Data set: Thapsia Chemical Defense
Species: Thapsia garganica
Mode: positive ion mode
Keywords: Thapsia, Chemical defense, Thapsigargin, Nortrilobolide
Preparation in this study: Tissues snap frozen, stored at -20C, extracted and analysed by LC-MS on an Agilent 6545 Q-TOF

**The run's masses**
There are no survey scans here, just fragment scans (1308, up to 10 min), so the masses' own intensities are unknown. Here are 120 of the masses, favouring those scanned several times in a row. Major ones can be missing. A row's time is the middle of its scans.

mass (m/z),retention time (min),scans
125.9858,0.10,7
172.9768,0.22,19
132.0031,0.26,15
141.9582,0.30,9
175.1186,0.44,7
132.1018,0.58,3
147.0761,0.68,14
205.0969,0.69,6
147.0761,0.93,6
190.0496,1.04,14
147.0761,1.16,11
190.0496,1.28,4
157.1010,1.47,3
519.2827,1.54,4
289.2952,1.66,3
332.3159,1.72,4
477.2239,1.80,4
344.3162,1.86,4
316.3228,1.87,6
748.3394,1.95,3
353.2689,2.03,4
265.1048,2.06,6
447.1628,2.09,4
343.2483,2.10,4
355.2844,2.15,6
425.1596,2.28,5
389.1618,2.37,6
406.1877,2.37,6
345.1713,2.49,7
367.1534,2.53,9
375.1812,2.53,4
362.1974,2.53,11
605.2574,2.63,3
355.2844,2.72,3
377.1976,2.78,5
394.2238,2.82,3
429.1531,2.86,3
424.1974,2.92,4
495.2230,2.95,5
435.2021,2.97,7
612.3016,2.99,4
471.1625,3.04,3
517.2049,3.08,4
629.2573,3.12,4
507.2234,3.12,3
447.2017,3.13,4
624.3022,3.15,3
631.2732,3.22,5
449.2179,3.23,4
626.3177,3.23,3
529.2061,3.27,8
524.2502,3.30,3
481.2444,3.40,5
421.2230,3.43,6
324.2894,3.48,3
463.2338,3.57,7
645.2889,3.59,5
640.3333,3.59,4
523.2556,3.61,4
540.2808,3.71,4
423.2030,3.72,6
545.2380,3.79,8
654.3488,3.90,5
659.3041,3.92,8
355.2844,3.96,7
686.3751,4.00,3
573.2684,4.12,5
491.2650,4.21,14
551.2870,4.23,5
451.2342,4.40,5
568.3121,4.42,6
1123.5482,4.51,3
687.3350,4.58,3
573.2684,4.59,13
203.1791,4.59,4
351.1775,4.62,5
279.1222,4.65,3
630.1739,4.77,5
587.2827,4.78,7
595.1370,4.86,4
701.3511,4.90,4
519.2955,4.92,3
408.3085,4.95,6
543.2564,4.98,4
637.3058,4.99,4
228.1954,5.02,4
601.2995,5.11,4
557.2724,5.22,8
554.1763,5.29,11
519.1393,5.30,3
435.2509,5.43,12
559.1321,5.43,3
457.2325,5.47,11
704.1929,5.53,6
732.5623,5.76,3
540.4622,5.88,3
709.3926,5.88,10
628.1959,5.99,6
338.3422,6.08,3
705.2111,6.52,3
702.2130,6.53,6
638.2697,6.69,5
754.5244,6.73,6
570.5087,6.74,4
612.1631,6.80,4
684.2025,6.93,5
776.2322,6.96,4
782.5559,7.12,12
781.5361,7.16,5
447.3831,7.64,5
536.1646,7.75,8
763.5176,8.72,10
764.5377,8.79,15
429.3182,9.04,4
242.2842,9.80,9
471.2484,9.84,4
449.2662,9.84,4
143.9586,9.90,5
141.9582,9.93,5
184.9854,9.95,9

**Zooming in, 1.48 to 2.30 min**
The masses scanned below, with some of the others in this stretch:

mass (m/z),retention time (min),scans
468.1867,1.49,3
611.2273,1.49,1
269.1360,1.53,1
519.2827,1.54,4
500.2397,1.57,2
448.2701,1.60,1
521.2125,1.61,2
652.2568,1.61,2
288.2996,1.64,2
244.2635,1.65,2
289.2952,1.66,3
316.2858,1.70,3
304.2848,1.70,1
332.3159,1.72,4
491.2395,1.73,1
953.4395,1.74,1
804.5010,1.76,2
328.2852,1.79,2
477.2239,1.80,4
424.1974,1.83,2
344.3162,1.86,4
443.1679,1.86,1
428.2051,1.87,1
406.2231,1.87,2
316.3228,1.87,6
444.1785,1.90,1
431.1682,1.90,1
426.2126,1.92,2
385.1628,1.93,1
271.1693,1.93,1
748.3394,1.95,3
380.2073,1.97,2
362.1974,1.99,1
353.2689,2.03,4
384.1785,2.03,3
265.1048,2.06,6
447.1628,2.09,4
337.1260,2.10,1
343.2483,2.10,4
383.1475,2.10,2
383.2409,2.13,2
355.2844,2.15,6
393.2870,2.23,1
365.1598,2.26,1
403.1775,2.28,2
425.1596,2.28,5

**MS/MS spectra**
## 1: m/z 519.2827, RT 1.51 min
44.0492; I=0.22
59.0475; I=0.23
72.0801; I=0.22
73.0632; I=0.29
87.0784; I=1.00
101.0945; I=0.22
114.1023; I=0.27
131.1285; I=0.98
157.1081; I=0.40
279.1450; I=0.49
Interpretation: Small ions: 157.1081 C6H13N4O+, 131.1285 C5H15N4+, 114.1023 C5H12N3+, 72.0801 C4H10N+, 44.0492 C2H6N+.

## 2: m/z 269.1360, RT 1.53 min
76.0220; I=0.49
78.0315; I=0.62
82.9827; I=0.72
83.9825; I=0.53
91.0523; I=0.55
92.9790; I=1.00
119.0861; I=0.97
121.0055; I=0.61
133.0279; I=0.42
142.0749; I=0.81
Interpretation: Best ion formula, uncertain: C12H22NaO5+. Another ion of the same compound would help confirm this.

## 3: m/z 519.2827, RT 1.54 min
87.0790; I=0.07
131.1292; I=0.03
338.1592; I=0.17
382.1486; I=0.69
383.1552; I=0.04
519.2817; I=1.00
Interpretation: No confident match or formula.

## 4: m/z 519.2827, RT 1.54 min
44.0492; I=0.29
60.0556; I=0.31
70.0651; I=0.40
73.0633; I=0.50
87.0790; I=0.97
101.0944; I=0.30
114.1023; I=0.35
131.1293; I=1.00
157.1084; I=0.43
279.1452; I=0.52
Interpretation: Small ions: 131.1293 C5H15N4+, 114.1023 C5H12N3+, 70.0651 C4H8N+, 44.0492 C2H6N+. Commonly read as 70.0651 (proline immonium), though other structures fit.

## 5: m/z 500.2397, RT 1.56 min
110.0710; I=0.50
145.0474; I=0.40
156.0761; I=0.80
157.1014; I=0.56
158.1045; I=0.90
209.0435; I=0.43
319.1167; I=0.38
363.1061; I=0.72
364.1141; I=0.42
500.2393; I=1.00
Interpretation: Likely formula C26H33N3O7 ([M+H]+, ion C26H34N3O7+). This scan alone may not settle the call.
Annotated peaks: 500.2393 = C26H34N3O7+ (precursor); 363.1061 = C16H17N3O7+•; 319.1167 = C17H19O6+; 209.0435 = C10H9O5+; 157.1014 = C12H13+; 156.0761 = C6H10N3O2+; 110.0710 = C5H8N3+

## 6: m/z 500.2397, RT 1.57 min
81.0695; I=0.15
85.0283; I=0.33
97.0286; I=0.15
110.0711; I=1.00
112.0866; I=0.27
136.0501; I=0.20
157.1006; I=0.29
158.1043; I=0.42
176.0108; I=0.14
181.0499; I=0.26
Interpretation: Best ion formula, uncertain: C26H34N3O7+. This scan alone may not settle the call.
Annotated peaks: 181.0499 = C9H9O4+; 157.1006 = C12H13+; 136.0501 = C6H6N3O+; 112.0866 = C5H10N3+; 110.0711 = C5H8N3+; 97.0286 = C5H5O2+; 85.0283 = C4H5O2+; 81.0695 = C6H9+

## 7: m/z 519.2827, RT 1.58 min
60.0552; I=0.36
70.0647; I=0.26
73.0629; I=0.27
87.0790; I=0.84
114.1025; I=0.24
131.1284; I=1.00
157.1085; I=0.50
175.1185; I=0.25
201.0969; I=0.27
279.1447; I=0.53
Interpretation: Small ions: 131.1284 C5H15N4+, 114.1025 C5H12N3+, 70.0647 C4H8N+. Commonly read as 70.0647 (proline immonium), though other structures fit.

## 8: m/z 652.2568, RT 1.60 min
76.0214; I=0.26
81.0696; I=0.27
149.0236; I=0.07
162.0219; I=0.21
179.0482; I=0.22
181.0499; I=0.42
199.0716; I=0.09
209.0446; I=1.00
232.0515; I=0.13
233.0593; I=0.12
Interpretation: Small ions: 81.0696 C6H9+.

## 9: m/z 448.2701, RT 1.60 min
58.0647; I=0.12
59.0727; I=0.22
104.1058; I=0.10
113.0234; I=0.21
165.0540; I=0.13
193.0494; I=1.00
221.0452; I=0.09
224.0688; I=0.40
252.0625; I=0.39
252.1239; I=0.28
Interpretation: Best ion formula, uncertain: C25H38NO6+.
Annotated peaks: 252.0625 = C12H12O6+•; 193.0494 = C10H9O4+; 165.0540 = C9H9O3+; 113.0234 = C5H5O3+; 104.1058 = C5H14NO+; 58.0647 = C3H8N+

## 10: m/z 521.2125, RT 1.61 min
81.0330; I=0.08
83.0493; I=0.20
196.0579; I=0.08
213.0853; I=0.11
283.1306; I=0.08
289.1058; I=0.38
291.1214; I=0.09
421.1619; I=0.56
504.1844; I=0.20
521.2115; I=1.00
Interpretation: Precursor loses NH3 to 504.1844. Small ions: 83.0493 C5H7O+, 81.0330 C5H5O+.

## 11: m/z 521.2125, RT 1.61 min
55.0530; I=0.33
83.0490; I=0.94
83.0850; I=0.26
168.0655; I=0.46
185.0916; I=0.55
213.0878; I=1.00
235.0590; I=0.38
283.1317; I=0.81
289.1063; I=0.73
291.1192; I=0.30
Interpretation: Small ions: 168.0655 C8H10NO3+, 83.0850 C6H11+, 83.0490 C5H7O+.

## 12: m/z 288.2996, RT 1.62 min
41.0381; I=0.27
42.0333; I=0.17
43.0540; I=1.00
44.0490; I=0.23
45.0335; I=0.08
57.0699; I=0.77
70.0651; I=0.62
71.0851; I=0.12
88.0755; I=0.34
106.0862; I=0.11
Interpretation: Formula candidates: C16H38N3O+ 0.13. Small ions: 88.0755 C4H10NO+, 71.0851 C5H11+, 70.0651 C4H8N+, 57.0699 C4H9+, 45.0335 C2H5O+, 44.0490 C2H6N+, 43.0540 C3H7+, 42.0333 C2H4N+, 41.0381 C3H5+. Commonly read as 70.0651 (proline immonium), though other structures fit.

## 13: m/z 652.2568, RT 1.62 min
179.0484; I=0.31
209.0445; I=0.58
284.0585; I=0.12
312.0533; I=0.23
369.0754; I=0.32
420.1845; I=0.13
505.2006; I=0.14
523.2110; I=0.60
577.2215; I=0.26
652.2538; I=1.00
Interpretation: Not annotated.

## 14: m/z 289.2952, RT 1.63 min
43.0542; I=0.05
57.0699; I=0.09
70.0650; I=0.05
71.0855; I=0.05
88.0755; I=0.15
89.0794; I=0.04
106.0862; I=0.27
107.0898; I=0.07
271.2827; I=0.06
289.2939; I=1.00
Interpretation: Small ions: 88.0755 C4H10NO+, 71.0855 C5H11+, 70.0650 C4H8N+, 57.0699 C4H9+, 43.0542 C3H7+. Commonly read as 70.0650 (proline immonium), though other structures fit.

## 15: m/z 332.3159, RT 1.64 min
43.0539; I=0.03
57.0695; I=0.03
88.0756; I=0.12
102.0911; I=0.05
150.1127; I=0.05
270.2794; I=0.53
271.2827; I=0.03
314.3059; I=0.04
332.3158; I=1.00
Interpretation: Likely formula C19H41NO3 ([M+H]+, ion C19H42NO3+).

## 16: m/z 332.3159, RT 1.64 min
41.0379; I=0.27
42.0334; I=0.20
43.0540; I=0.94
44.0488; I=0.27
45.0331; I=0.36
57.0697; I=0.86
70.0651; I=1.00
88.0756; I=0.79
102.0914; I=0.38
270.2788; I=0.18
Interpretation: Ion formula C19H42NO3+; adduct and structure open. Class: Organonitrogen compounds.
Annotated peaks: 270.2788 = C17H36NO+; 102.0914 = C5H12NO+; 88.0756 = C4H10NO+; 70.0651 = C4H8N+; 57.0697 = C4H9+; 45.0331 = C2H5O+; 44.0488 = C2H6N+; 43.0540 = C3H7+; 42.0334 = C2H4N+; 41.0379 = C3H5+

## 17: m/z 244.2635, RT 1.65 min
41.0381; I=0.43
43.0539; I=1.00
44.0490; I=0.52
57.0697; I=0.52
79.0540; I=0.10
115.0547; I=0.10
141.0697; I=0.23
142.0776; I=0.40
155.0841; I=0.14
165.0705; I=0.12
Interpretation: Likely formula C15H33NO ([M+H]+, ion C15H34NO+).
Annotated peaks: 57.0697 = C4H9+; 44.0490 = C2H6N+; 43.0539 = C3H7+; 41.0381 = C3H5+

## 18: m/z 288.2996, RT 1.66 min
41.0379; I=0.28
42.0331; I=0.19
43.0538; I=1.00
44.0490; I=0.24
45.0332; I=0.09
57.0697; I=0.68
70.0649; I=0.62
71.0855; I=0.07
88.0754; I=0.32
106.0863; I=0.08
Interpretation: Formula candidates: C16H38N3O+ 0.15. Small ions: 88.0754 C4H10NO+, 71.0855 C5H11+, 70.0649 C4H8N+, 57.0697 C4H9+, 45.0332 C2H5O+, 44.0490 C2H6N+, 43.0538 C3H7+, 42.0331 C2H4N+, 41.0379 C3H5+. Commonly read as 70.0649 (proline immonium), though other structures fit.

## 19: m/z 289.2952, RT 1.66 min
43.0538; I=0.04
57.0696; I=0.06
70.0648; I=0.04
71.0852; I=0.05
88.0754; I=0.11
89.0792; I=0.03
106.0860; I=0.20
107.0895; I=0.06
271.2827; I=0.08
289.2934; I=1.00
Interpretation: Small ions: 88.0754 C4H10NO+, 71.0852 C5H11+, 70.0648 C4H8N+, 57.0696 C4H9+, 43.0538 C3H7+. Commonly read as 70.0648 (proline immonium), though other structures fit.

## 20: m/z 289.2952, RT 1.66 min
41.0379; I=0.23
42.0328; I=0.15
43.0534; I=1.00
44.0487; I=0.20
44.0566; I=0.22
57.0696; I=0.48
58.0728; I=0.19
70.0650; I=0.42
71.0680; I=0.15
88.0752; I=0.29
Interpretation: Small ions: 88.0752 C4H10NO+, 70.0650 C4H8N+, 57.0696 C4H9+, 41.0379 C3H5+. Commonly read as 70.0650 (proline immonium), though other structures fit.

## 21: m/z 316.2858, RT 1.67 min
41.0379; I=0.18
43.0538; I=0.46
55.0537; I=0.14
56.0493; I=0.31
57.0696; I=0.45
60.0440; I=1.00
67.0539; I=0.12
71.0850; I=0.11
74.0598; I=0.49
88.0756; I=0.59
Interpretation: Likely formula C18H37NO3 ([M+H]+, ion C18H38NO3+).
Annotated peaks: 88.0756 = C4H10NO+; 74.0598 = C3H8NO+; 71.0850 = C5H11+; 67.0539 = C5H7+; 60.0440 = C2H6NO+; 57.0696 = C4H9+; 56.0493 = C3H6N+; 55.0537 = C4H7+; 43.0538 = C3H7+; 41.0379 = C3H5+

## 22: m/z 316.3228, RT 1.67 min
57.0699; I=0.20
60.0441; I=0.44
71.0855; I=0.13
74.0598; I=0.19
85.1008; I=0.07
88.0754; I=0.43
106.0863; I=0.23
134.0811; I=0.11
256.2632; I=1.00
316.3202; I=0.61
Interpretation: Small ions: 106.0863 C4H12NO2+, 88.0754 C4H10NO+, 85.1008 C6H13+, 74.0598 C3H8NO+, 71.0855 C5H11+, 60.0441 C2H6NO+, 57.0699 C4H9+.

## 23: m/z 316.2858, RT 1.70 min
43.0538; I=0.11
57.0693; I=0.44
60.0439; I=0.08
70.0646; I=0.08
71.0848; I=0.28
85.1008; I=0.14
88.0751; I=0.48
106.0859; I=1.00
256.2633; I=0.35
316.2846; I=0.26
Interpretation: Likely formula C18H37NO3 ([M+H]+, ion C18H38NO3+).
Annotated peaks: 316.2846 = C18H38NO3+ (precursor); 256.2633 = C16H34NO+; 106.0859 = C4H12NO2+; 88.0751 = C4H10NO+; 85.1008 = C6H13+; 71.0848 = C5H11+; 70.0646 = C4H8N+; 60.0439 = C2H6NO+; 57.0693 = C4H9+; 43.0538 = C3H7+
Chance of each structure for C18H37NO3 [M+H]+: N,N-bis(2-hydroxyethyl)tetradecanamide, CCCCCCCCCCCCCC(=O)N(CCO)CCO 25%; something else 75%

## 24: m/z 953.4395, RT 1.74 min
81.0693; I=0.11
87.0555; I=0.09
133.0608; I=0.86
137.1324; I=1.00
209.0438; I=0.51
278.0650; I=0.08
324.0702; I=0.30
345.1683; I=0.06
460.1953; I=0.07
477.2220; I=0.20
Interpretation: Small ions: 137.1324 C10H17+, 87.0555 C3H7N2O+, 81.0693 C6H9+.

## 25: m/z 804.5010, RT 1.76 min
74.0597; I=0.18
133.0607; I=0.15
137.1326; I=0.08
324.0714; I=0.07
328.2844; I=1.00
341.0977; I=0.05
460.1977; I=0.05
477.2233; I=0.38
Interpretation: Small ions: 137.1326 C10H17+, 74.0597 C3H8NO+.

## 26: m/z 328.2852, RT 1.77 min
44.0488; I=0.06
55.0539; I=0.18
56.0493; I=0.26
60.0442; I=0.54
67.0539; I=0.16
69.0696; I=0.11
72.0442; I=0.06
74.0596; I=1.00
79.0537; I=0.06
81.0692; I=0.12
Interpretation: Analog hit: 3-hydroxyhexadecanoyl serine | CCCCCCCCCCCCCC(O)CC(=O)NC(CO)C(=O)O | [M+H]+ | delta -31.9898 | -O2. Likely C19H37NO3, observed as [M+H]+. The formula is firmer than the structure.
Annotated peaks: 81.0692 = C6H9+; 74.0596 = C3H8NO+; 69.0696 = C5H9+; 67.0539 = C5H7+; 60.0442 = C2H6NO+; 56.0493 = C3H6N+; 55.0539 = C4H7+

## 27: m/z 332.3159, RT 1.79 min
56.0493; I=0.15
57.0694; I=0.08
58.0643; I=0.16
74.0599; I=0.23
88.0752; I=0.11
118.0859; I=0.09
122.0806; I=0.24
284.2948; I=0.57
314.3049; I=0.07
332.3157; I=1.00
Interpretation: Ion formula C19H42NO3+; adduct and structure open. Class: Organonitrogen compounds.
Annotated peaks: 332.3157 = C19H42NO3+ (precursor); 314.3049 = C19H40NO2+; 284.2948 = C18H38NO+; 122.0806 = C4H12NO3+; 118.0859 = C5H12NO2+; 88.0752 = C4H10NO+; 74.0599 = C3H8NO+; 58.0643 = C3H8N+; 57.0694 = C4H9+; 56.0493 = C3H6N+

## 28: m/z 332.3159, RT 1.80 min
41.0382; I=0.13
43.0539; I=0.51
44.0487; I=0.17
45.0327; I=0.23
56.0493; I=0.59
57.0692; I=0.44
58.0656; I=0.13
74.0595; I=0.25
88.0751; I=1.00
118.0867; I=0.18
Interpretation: Ion formula C19H42NO3+; adduct and structure open. Class: Organonitrogen compounds.
Annotated peaks: 118.0867 = C5H12NO2+; 88.0751 = C4H10NO+; 74.0595 = C3H8NO+; 58.0656 = C3H8N+; 57.0692 = C4H9+; 56.0493 = C3H6N+; 45.0327 = C2H5O+; 44.0487 = C2H6N+; 43.0539 = C3H7+; 41.0382 = C3H5+

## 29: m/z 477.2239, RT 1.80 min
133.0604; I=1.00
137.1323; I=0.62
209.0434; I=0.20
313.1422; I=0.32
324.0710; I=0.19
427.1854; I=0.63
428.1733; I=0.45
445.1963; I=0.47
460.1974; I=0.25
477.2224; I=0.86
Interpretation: Best ion formula, uncertain: C24H33N2O8+. This scan alone may not settle the call.
Annotated peaks: 477.2224 = C24H33N2O8+ (precursor); 445.1963 = C23H29N2O7+; 427.1854 = C23H27N2O6+; 324.0710 = C14H14NO8+; 313.1422 = C19H21O4+; 209.0434 = C10H9O5+; 137.1323 = C10H17+; 133.0604 = C4H9N2O3+

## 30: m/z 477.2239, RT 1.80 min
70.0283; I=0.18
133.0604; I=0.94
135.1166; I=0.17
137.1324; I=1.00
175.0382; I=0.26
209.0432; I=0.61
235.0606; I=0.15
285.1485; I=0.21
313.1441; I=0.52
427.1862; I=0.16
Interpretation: Best ion formula, uncertain: C24H33N2O8+. This scan alone may not settle the call.
Annotated peaks: 427.1862 = C23H27N2O6+; 313.1441 = C22H19NO+•; 285.1485 = C18H21O3+; 209.0432 = C10H9O5+; 175.0382 = C10H7O3+; 137.1324 = C10H17+; 135.1166 = C10H15+; 133.0604 = C4H9N2O3+; 70.0283 = C3H4NO+

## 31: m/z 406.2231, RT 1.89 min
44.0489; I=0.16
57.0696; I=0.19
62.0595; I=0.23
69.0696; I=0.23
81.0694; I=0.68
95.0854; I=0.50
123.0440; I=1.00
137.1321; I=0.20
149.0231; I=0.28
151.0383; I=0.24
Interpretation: Likely formula C22H31NO6 ([M+H]+, ion C22H32NO6+). Class: Prenol lipids.
Annotated peaks: 151.0383 = C8H7O3+; 149.0231 = C8H5O3+; 137.1321 = C10H17+; 123.0440 = C7H7O2+; 95.0854 = C7H11+; 81.0694 = C6H9+; 69.0696 = C5H9+; 62.0595 = C2H8NO+; 57.0696 = C4H9+; 44.0489 = C2H6N+

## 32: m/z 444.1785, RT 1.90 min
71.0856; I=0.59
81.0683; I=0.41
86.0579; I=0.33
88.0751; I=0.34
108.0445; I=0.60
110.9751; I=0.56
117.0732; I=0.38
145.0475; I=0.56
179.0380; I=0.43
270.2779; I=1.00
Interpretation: Appears at about the same time as scan 31, and together they fit one molecule, C22H31NO6, as [M+H]+ there and [M+K]+ here. So this ion is probably C22H31KNO6+.

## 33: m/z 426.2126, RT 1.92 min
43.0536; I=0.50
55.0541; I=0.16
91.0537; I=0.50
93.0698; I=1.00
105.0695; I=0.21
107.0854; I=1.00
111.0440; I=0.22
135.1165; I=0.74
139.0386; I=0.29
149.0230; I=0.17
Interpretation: Likely formula C21H28O8 ([M+NH4]+, ion C21H32NO8+). This scan alone may not settle the call.
Annotated peaks: 149.0230 = C8H5O3+; 139.0386 = C7H7O3+; 135.1165 = C10H15+; 111.0440 = C6H7O2+; 107.0854 = C8H11+; 105.0695 = C8H9+; 93.0698 = C7H9+; 91.0537 = C7H7+; 55.0541 = C4H7+; 43.0536 = C3H7+

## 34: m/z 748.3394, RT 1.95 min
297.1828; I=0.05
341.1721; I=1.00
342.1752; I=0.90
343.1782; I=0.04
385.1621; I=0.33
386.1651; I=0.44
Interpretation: Formula candidates: C38H51N3NaO11+ 0.24.

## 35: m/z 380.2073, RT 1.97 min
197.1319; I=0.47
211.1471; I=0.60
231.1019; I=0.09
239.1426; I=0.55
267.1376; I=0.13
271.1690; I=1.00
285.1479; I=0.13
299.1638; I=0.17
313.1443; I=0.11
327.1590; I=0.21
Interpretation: Likely formula C20H26O6 ([M+NH4]+, ion C20H30NO6+).
Annotated peaks: 327.1590 = C20H23O4+; 299.1638 = C19H23O3+; 285.1479 = C18H21O3+; 271.1690 = C18H23O2+; 267.1376 = C18H19O2+; 239.1426 = C17H19O+; 211.1471 = C16H19+; 197.1319 = C15H17+

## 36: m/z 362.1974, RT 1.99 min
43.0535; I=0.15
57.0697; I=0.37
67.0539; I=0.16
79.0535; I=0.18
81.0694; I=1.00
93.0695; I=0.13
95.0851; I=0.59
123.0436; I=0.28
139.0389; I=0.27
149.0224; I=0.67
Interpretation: Best ion formula, uncertain: C20H28NO5+. This scan alone may not settle the call.
Annotated peaks: 149.0224 = C8H5O3+; 139.0389 = C7H7O3+; 123.0436 = C7H7O2+; 95.0851 = C7H11+; 93.0695 = C7H9+; 81.0694 = C6H9+; 79.0535 = C6H7+; 67.0539 = C5H7+; 57.0697 = C4H9+; 43.0535 = C3H7+

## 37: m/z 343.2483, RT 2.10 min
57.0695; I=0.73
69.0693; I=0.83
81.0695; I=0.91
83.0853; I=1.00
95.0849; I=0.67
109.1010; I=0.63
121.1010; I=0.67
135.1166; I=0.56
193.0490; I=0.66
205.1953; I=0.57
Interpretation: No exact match. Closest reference: MG 16:1 ([M+H-H2O]+ 311.2581), shifted by +31.9898 (+O2). Ion formula C19H35O5+. Reads as two more oxygens. Treat the relationship as a lead only.
Annotated peaks: 135.1166 = C10H15+; 121.1010 = C9H13+; 109.1010 = C8H13+; 95.0849 = C7H11+; 83.0853 = C6H11+; 81.0695 = C6H9+; 69.0693 = C5H9+; 57.0695 = C4H9+

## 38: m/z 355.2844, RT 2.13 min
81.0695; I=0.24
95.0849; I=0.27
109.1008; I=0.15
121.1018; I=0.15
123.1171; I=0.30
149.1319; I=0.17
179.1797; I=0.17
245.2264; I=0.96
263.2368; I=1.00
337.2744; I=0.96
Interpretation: [M+H]+ of MG 18:2, C21H38O4; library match, given at the level the spectrum supports. (monoacylglycerol).
Annotated peaks: 263.2368 = C18H31O+; 245.2264 = C18H29+; 179.1797 = C13H23+; 149.1319 = C11H17+; 123.1171 = C9H15+; 109.1008 = C8H13+; 95.0849 = C7H11+; 81.0695 = C6H9+

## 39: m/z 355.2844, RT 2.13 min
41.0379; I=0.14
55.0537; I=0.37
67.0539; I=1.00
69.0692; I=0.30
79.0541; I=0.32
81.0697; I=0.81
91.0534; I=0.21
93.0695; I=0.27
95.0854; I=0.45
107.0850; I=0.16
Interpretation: Level 3: C21H38O4 | [M+H]+ | MG 18:2 or isomer. The chain is known only by its carbons and double bonds. Class: monoacylglycerol.
Annotated peaks: 107.0850 = C8H11+; 95.0854 = C7H11+; 93.0695 = C7H9+; 91.0534 = C7H7+; 81.0697 = C6H9+; 79.0541 = C6H7+; 69.0692 = C5H9+; 67.0539 = C5H7+; 55.0537 = C4H7+

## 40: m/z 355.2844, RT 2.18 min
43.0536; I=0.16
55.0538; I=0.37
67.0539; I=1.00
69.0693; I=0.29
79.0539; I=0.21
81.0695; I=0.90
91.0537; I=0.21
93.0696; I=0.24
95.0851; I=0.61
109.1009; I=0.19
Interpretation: Tentative: MG 18:2 (C21H38O4, [M+H]+). Class: monoacylglycerol.
Annotated peaks: 109.1009 = C8H13+; 95.0851 = C7H11+; 93.0696 = C7H9+; 91.0537 = C7H7+; 81.0695 = C6H9+; 79.0539 = C6H7+; 69.0693 = C5H9+; 67.0539 = C5H7+; 55.0538 = C4H7+

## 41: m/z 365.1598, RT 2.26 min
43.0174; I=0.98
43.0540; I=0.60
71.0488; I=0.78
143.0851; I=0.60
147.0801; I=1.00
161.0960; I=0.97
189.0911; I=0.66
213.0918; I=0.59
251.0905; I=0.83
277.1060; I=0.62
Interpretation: Likely formula C19H24O7 ([M+H]+, ion C19H25O7+).
Annotated peaks: 277.1060 = C15H17O5+; 251.0905 = C13H15O5+; 189.0911 = C12H13O2+; 161.0960 = C11H13O+; 147.0801 = C10H11O+; 143.0851 = C11H11+; 71.0488 = C4H7O+; 43.0540 = C3H7+; 43.0174 = C2H3O+

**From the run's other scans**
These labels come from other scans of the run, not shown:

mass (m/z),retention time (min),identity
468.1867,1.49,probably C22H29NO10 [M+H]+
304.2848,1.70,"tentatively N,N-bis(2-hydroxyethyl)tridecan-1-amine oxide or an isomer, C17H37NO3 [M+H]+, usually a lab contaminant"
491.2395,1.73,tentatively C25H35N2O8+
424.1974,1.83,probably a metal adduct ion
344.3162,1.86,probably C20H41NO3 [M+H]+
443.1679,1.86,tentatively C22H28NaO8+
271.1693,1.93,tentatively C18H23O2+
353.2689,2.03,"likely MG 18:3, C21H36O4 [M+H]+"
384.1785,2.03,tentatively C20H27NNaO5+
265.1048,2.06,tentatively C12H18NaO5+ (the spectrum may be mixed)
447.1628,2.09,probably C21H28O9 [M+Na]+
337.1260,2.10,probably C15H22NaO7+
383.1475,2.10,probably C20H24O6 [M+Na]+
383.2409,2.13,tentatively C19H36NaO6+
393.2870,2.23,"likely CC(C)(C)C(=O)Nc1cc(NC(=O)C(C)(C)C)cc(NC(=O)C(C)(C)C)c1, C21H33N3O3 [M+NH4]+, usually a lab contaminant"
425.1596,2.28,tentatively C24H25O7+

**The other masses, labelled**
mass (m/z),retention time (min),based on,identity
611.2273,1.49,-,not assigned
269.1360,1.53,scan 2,tentatively C12H22NaO5+
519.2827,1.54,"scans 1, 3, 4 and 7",not assigned
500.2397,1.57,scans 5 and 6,probably C26H33N3O7 [M+H]+
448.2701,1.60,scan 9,tentatively C25H38NO6+
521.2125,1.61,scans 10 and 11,not assigned
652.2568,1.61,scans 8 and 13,not assigned
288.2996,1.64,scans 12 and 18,not assigned
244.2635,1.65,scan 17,probably C15H33NO [M+H]+
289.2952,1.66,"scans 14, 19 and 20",not assigned
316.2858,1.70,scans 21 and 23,probably C18H37NO3 [M+H]+
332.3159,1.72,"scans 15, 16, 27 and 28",probably C19H41NO3 [M+H]+
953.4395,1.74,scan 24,not assigned
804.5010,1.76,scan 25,not assigned
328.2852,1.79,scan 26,probably C19H37NO3 [M+H]+
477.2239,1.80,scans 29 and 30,tentatively C24H33N2O8+
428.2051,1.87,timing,probably [M+Na]+ of the molecule that gives 406.2231 (C22H31NO6)
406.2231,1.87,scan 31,probably C22H31NO6 [M+H]+
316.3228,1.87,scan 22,not assigned
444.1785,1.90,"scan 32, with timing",probably [M+K]+ of the molecule that gives 406.2231 (C22H31NO6)
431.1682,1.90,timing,probably [M+Na]+ of the molecule that gives 426.2126 (C21H28O8)
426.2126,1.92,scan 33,probably C21H28O8 [M+NH4]+
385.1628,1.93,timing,probably [M+Na]+ of the molecule that gives 380.2073 (C20H26O6)
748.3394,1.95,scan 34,not assigned
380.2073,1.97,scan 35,probably C20H26O6 [M+NH4]+
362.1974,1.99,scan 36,tentatively C20H28NO5+
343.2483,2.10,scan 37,C19H35O5+
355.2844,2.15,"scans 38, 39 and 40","putatively MG 18:2, C21H38O4 [M+H]+"
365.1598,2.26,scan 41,probably C19H24O7 [M+H]+
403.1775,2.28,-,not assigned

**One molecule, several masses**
- At 1.87 min, 3 masses probably come from one molecule, C22H31NO6: 406.2231 [M+H]+, 428.2051 [M+Na]+ and 444.1785 [M+K]+.
- At 1.92 min, 2 masses probably come from one molecule, C21H28O8: 426.2126 [M+NH4]+ and 431.1682 [M+Na]+.
- At 1.97 min, 2 masses probably come from one molecule, C20H26O6: 380.2073 [M+NH4]+ and 385.1628 [M+Na]+.